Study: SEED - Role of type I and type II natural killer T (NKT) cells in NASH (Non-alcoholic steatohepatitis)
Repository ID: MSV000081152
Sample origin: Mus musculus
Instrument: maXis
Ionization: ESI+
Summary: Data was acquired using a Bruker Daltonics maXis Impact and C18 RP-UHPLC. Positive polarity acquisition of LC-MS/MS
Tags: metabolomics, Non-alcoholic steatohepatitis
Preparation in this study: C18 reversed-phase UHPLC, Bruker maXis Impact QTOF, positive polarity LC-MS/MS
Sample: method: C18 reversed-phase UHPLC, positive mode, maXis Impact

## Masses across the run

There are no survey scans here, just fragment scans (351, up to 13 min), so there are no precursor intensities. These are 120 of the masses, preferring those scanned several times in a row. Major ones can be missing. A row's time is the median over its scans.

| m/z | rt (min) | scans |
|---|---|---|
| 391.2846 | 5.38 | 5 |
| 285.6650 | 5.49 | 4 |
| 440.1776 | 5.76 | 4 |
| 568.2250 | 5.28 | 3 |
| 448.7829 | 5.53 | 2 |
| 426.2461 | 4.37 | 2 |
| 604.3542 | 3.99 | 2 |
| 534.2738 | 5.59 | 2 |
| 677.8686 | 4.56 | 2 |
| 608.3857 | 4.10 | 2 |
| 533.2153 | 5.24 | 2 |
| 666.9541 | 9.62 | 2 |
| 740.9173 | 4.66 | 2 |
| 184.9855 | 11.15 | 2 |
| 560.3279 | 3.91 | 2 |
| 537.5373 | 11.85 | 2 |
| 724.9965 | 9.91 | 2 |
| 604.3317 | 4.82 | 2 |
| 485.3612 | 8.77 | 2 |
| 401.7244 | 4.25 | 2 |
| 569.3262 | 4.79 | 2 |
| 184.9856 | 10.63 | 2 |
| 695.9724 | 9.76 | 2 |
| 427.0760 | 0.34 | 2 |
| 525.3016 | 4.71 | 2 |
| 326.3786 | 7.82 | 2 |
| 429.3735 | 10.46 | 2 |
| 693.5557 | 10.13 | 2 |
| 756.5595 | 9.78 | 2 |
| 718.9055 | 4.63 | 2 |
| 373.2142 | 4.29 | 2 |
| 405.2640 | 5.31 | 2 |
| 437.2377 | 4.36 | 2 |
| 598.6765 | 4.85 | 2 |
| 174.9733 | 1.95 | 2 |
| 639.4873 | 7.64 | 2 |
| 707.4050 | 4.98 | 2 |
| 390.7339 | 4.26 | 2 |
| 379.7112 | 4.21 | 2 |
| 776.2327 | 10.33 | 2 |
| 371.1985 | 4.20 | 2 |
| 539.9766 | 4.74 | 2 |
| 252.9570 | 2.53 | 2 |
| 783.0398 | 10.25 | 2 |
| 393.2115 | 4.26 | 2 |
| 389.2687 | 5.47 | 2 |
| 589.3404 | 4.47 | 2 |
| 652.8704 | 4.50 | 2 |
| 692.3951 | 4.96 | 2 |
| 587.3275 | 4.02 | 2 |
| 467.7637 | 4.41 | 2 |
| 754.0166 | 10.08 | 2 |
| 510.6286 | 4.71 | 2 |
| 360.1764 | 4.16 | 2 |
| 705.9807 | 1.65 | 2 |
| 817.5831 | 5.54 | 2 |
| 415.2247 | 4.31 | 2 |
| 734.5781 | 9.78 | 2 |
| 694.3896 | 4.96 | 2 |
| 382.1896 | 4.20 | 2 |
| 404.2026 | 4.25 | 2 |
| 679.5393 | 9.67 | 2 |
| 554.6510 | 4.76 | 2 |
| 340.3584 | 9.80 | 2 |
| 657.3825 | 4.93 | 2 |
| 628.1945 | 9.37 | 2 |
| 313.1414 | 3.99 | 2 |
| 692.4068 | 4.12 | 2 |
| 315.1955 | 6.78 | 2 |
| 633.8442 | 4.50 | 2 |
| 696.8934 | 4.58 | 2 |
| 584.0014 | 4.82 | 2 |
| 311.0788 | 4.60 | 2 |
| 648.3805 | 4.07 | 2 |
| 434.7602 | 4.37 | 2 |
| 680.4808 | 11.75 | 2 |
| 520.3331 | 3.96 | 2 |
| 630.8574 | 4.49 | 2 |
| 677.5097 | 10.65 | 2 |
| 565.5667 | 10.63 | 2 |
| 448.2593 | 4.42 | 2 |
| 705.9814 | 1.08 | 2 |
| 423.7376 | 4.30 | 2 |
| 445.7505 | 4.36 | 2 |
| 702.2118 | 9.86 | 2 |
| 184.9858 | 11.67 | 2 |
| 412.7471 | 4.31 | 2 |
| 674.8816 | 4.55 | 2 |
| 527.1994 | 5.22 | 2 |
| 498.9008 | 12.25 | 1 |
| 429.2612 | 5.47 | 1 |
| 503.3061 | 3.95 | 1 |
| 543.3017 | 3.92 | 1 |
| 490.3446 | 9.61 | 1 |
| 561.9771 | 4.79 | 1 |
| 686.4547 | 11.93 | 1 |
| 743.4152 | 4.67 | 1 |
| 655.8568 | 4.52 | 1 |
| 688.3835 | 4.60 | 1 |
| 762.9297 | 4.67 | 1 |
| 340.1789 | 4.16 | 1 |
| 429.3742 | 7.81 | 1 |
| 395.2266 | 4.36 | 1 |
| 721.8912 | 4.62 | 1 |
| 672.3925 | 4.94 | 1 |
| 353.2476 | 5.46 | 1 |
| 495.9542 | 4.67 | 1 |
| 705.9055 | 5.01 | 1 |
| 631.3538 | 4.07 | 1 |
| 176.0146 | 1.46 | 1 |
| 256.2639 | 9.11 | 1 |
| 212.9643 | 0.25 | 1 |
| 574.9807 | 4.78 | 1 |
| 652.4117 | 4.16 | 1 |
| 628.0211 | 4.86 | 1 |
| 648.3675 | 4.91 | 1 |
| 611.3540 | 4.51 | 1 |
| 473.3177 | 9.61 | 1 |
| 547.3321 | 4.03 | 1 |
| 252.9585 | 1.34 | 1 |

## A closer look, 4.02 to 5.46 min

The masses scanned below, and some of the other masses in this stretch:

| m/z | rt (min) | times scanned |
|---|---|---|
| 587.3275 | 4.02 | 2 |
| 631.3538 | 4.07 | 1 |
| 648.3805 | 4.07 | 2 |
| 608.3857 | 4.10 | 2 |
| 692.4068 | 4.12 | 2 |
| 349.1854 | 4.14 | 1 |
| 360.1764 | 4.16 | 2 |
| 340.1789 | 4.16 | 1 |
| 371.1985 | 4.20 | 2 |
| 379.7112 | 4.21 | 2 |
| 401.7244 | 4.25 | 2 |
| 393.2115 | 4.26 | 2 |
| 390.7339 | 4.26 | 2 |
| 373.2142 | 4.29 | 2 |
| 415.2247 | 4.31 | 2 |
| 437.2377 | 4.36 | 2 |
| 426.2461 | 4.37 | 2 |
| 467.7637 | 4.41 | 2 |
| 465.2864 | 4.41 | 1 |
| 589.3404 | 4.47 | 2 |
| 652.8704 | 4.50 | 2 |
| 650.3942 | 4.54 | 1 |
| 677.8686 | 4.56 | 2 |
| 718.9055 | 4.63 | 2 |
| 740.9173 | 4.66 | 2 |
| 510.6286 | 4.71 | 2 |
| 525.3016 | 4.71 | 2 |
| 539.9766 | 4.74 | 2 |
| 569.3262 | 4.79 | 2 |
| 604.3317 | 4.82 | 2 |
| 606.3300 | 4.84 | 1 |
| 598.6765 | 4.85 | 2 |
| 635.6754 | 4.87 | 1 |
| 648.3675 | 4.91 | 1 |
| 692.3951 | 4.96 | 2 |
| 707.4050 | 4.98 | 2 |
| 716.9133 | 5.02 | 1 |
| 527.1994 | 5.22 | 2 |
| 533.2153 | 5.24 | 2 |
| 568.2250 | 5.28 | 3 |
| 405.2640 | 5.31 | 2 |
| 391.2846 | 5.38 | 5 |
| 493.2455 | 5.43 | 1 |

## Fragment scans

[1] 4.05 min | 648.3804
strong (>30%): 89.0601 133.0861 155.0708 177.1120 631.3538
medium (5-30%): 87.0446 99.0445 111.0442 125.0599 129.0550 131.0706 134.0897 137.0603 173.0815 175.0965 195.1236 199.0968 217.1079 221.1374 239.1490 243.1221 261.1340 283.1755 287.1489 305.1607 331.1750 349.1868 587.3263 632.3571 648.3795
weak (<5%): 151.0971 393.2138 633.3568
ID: Assigned product ions: 631.3538 C28H55O15+, 133.0861 C6H13O3+, 111.0442 C6H7O2+, 89.0601 C4H9O2+. Ion C28H58NO15+, likely [M+NH4]+ of C28H54O15; structure open. Confidence 0.94.
Structure candidates for C28H54O15 [M+NH4]+, most likely first: OCCOCCOCCOCCOCCOCCOC1COC2C(OCCOCCOCCOCCOCCO)COC12 (in silico) 0.08 | O=C(O)CCCCC(=O)OCCOCCOCCOCCOCCOCCOCCOCCOCCOCCOCCO 0.05 | not listed 0.87

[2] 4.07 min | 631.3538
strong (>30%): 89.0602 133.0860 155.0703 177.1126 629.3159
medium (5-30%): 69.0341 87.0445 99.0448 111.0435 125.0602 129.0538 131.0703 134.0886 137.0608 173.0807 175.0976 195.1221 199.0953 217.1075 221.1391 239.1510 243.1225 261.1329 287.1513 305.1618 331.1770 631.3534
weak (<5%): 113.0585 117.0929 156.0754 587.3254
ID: Elutes with scan 1, and the two masses fit one molecule, C28H54O15, as [M+NH4]+ there and [M+H]+ here. So this ion is probably C28H55O15+.
Structure candidates for C28H54O15 [M+H]+, most likely first: OCCOCCOCCOCCOCCOCCOC1COC2C(OCCOCCOCCOCCOCCO)COC12 (in silico) 0.05 | O=C(O)CCCCC(=O)OCCOCCOCCOCCOCCOCCOCCOCCOCCOCCOCCO 0.04 | O=C(CCCCC(=O)OCCOCCOCCOCCOCCOCCO)OCCOCCOCCOCCOCCO (in silico) 0.03 | not listed 0.88

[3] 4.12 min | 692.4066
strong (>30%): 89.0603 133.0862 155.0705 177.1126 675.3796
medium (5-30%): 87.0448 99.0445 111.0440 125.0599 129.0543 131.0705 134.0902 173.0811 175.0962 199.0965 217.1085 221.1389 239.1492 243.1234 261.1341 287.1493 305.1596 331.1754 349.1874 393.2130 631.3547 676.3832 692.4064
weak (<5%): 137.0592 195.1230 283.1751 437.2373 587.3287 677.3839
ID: Assigned product ions: 675.3796 C30H59O16+, 133.0862 C6H13O3+, 89.0603 C4H9O2+. Ion C30H62NO16+, likely [M+NH4]+ of C30H58O16; structure open. Confidence 0.92.
Structure candidates for C30H58O16 [M+NH4]+, most likely first: OCCOCCOCCOCCOCCOCCOC1COC2C(OCCOCCOCCOCCOCCOCCO)COC12 (in silico) 0.08 | O=C(O)CCCCC(=O)OCCOCCOCCOCCOCCOCCOCCOCCOCCOCCOCCOCCO 0.04 | O=C(CCCCC(=O)OCCOCCOCCOCCOCCOCCO)OCCOCCOCCOCCOCCOCCO (in silico) 0.03 | not listed 0.85

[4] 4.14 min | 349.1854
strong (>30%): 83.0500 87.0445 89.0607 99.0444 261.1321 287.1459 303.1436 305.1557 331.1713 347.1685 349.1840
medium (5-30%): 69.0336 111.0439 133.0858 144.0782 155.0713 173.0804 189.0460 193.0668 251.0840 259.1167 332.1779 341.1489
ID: Assigned ions: 89.0607 C4H9O2+, 87.0445 C4H7O2+. Formula only (level 4): ion C16H29O8+; adduct uncertain.

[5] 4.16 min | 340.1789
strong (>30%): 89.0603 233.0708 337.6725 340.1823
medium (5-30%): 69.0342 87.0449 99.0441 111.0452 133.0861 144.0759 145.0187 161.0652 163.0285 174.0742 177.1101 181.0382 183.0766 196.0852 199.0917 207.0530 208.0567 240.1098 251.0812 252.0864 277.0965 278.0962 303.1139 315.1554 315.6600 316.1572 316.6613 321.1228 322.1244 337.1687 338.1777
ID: Small ions: 144.0759 C5H10N3O2+, 111.0452 C6H7O2+, 89.0603 C4H9O2+, 87.0449 C4H7O2+, 69.0342 C4H5O+. Formula: undetermined. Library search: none.

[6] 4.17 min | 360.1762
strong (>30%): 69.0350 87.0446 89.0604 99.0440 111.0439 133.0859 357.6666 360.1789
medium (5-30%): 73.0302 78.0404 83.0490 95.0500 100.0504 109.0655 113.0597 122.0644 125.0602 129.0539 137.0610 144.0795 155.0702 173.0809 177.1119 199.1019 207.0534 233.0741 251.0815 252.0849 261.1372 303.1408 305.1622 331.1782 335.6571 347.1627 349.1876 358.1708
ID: Small ions: 137.0610 C8H9O2+, 109.0655 C7H9O+, 95.0500 C6H7O+, 89.0604 C4H9O2+, 87.0446 C4H7O2+. Tentative formulas, best first: C15H26N3O7+ 0.16. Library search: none.

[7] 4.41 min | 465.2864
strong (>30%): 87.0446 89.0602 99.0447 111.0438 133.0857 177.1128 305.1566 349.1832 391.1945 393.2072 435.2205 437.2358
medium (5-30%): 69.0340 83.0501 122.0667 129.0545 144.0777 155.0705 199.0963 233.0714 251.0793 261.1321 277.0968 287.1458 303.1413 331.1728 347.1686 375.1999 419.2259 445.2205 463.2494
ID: Small ions: 99.0447 C5H7O2+, 89.0602 C4H9O2+, 87.0446 C4H7O2+, 83.0501 C5H7O+, 69.0340 C4H5O+. Formula: undetermined. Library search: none.

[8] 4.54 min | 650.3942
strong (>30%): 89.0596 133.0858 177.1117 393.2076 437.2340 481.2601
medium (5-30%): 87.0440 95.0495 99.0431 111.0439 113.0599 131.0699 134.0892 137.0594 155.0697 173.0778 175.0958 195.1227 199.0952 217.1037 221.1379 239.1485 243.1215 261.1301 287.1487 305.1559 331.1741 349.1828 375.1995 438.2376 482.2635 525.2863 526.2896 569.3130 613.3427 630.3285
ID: Small ions: 89.0596 C4H9O2+, 87.0440 C4H7O2+. Formula: undetermined. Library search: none.

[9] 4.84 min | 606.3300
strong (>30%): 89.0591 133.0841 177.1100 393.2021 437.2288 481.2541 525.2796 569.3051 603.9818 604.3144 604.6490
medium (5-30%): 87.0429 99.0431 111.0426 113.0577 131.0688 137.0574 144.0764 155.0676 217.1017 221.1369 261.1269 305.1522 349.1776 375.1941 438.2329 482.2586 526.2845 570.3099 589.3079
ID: Small ions: 144.0764 C5H10N3O2+, 89.0591 C4H9O2+. Formula: undetermined. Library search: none.

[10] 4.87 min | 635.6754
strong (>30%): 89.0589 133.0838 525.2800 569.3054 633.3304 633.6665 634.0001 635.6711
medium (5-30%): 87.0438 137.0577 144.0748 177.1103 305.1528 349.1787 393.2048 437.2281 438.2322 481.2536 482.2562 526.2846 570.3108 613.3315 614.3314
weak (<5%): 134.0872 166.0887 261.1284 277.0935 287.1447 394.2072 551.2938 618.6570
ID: Small ions: 89.0589 C4H9O2+, 87.0438 C4H7O2+. Formula: undetermined. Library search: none.

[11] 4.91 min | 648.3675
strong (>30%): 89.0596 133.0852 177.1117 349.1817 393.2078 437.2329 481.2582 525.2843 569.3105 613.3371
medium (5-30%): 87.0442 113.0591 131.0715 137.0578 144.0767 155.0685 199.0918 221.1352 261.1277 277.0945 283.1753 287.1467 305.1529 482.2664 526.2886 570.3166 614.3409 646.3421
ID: Small ions: 89.0596 C4H9O2+, 87.0442 C4H7O2+. Formula: undetermined. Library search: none.

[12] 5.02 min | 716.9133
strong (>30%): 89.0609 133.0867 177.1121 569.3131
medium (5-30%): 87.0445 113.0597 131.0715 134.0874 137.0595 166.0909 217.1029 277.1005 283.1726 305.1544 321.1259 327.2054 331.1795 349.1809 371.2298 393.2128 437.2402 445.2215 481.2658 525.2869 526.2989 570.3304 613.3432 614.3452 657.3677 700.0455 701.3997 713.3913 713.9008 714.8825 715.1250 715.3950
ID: Small ions: 133.0867 C6H13O3+, 89.0609 C4H9O2+, 87.0445 C4H7O2+. Formula: undetermined. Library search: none.

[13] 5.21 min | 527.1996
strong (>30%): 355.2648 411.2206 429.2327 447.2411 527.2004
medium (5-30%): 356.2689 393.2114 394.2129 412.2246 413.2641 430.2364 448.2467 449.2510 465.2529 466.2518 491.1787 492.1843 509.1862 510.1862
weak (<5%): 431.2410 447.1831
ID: Neutral losses: 2 H2O to 491.1787, SO3 to 447.2411. Tentative formulas, best first: C23H35N4O6S2+ 0.12. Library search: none.

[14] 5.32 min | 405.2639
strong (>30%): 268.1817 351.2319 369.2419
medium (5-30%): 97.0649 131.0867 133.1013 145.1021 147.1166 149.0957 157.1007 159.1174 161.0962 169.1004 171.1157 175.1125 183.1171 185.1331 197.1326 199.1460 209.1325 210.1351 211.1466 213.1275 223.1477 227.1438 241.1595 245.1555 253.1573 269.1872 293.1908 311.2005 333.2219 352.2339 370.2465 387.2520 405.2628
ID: Neutral losses: H2O to 387.2520, 2 H2O to 369.2419, 3 H2O to 351.2319. Assigned ions: 369.2419 C24H33O3+, 351.2319 C24H31O2+, 241.1595 C17H21O+, 227.1438 C16H19O+, 209.1325 C16H17+, 97.0649 C6H9O+. Tentatively 7alpha,12alpha-dihydroxy-3-oxochol-4-en-24-oate, CC(CCC(=O)O)C1CCC2C3C(O)CC4=CC(=O)CCC4(C)C3CC(O)C12C or a related isomer (C24H36O5, [M+H]+). Confidence 0.51.
Structure candidates for C24H36O5 [M+H]+, most likely first: 7alpha,12alpha-dihydroxy-3-oxochol-4-en-24-oate, CC(CCC(=O)O)C1CCC2C3C(O)CC4=CC(=O)CCC4(C)C3CC(O)C12C 0.36 | 3alpha,12alpha-Dihydroxy-6-oxo-5beta-chol-7-en-24-oic Acid, CC(CCC(=O)O)C1CCC2C3=CC(=O)C4CC(O)CCC4(C)C3CC(O)C21C 0.12 | not listed 0.52

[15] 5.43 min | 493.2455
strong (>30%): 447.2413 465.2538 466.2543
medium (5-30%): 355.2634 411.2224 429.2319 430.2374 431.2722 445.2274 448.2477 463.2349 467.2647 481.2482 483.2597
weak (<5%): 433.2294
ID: Neutral losses: CH2O2 to 447.2413, CH2O2 + H2O to 429.2319. Formula: undetermined. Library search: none.

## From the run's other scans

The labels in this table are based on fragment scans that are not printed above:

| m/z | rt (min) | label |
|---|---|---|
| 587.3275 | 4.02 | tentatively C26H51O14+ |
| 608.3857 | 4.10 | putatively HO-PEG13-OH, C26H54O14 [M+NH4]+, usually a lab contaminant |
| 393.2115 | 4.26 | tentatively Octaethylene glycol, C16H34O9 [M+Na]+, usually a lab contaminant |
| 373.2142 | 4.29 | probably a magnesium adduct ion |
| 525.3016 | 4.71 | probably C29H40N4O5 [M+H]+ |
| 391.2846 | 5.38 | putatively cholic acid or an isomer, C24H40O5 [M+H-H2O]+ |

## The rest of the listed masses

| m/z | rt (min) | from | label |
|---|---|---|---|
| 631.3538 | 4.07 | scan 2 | probably C28H54O15 [M+H]+ |
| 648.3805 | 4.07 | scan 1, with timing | probably [M+NH4]+ of the molecule that gives 631.3538 (C28H54O15) |
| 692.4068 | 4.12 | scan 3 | probably C30H58O16 [M+NH4]+ |
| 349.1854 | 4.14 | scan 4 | C16H29O8+, in a PEG-type series, so probably a contaminant |
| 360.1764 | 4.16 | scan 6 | unknown |
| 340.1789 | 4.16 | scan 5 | unknown |
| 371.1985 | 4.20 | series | likely an ethoxylated polymer, in a series 44.026 Da apart in neutral mass |
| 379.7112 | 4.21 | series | likely an ethoxylated polymer, in a series 44.026 Da apart in neutral mass |
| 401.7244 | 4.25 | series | likely an ethoxylated polymer, in a series 44.026 Da apart in neutral mass |
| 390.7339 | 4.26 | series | likely an ethoxylated polymer, in a series 44.026 Da apart in neutral mass |
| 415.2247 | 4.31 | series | likely an ethoxylated polymer, in a series 44.026 Da apart in neutral mass |
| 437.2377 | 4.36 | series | likely an ethoxylated polymer, in a series 44.026 Da apart in neutral mass |
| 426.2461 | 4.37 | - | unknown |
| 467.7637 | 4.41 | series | likely an ethoxylated polymer, in a series 44.026 Da apart in neutral mass |
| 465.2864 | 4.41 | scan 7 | unknown |
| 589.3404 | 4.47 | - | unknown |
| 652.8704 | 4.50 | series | likely an ethoxylated polymer, in a series 44.026 Da apart in neutral mass |
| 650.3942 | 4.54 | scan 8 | unknown |
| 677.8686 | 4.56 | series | likely an ethoxylated polymer, in a series 44.026 Da apart in neutral mass |
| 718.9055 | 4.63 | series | likely an ethoxylated polymer, in a series 44.026 Da apart in neutral mass |
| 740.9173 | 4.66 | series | likely an ethoxylated polymer, in a series 44.026 Da apart in neutral mass |
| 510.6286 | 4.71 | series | likely an ethoxylated polymer, in a series 44.026 Da apart in neutral mass |
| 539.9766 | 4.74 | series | likely an ethoxylated polymer, in a series 44.026 Da apart in neutral mass |
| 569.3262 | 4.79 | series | likely an ethoxylated polymer, in a series 44.026 Da apart in neutral mass |
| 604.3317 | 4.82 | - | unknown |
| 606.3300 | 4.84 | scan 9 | unknown |
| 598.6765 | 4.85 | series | likely an ethoxylated polymer, in a series 44.026 Da apart in neutral mass |
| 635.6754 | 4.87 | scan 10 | unknown |
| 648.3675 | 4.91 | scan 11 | unknown |
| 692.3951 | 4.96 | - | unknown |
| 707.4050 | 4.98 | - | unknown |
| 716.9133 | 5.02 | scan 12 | unknown |
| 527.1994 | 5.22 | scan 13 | unknown |
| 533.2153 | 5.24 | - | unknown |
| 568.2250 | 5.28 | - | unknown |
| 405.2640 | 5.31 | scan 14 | tentatively 7alpha,12alpha-dihydroxy-3-oxochol-4-en-24-oate or an isomer, C24H36O5 [M+H]+ |
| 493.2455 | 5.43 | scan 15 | unknown |

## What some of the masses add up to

- At 4.07 min, 2 masses probably come from one molecule, C28H54O15: 631.3538 [M+H]+ and 648.3805 [M+NH4]+.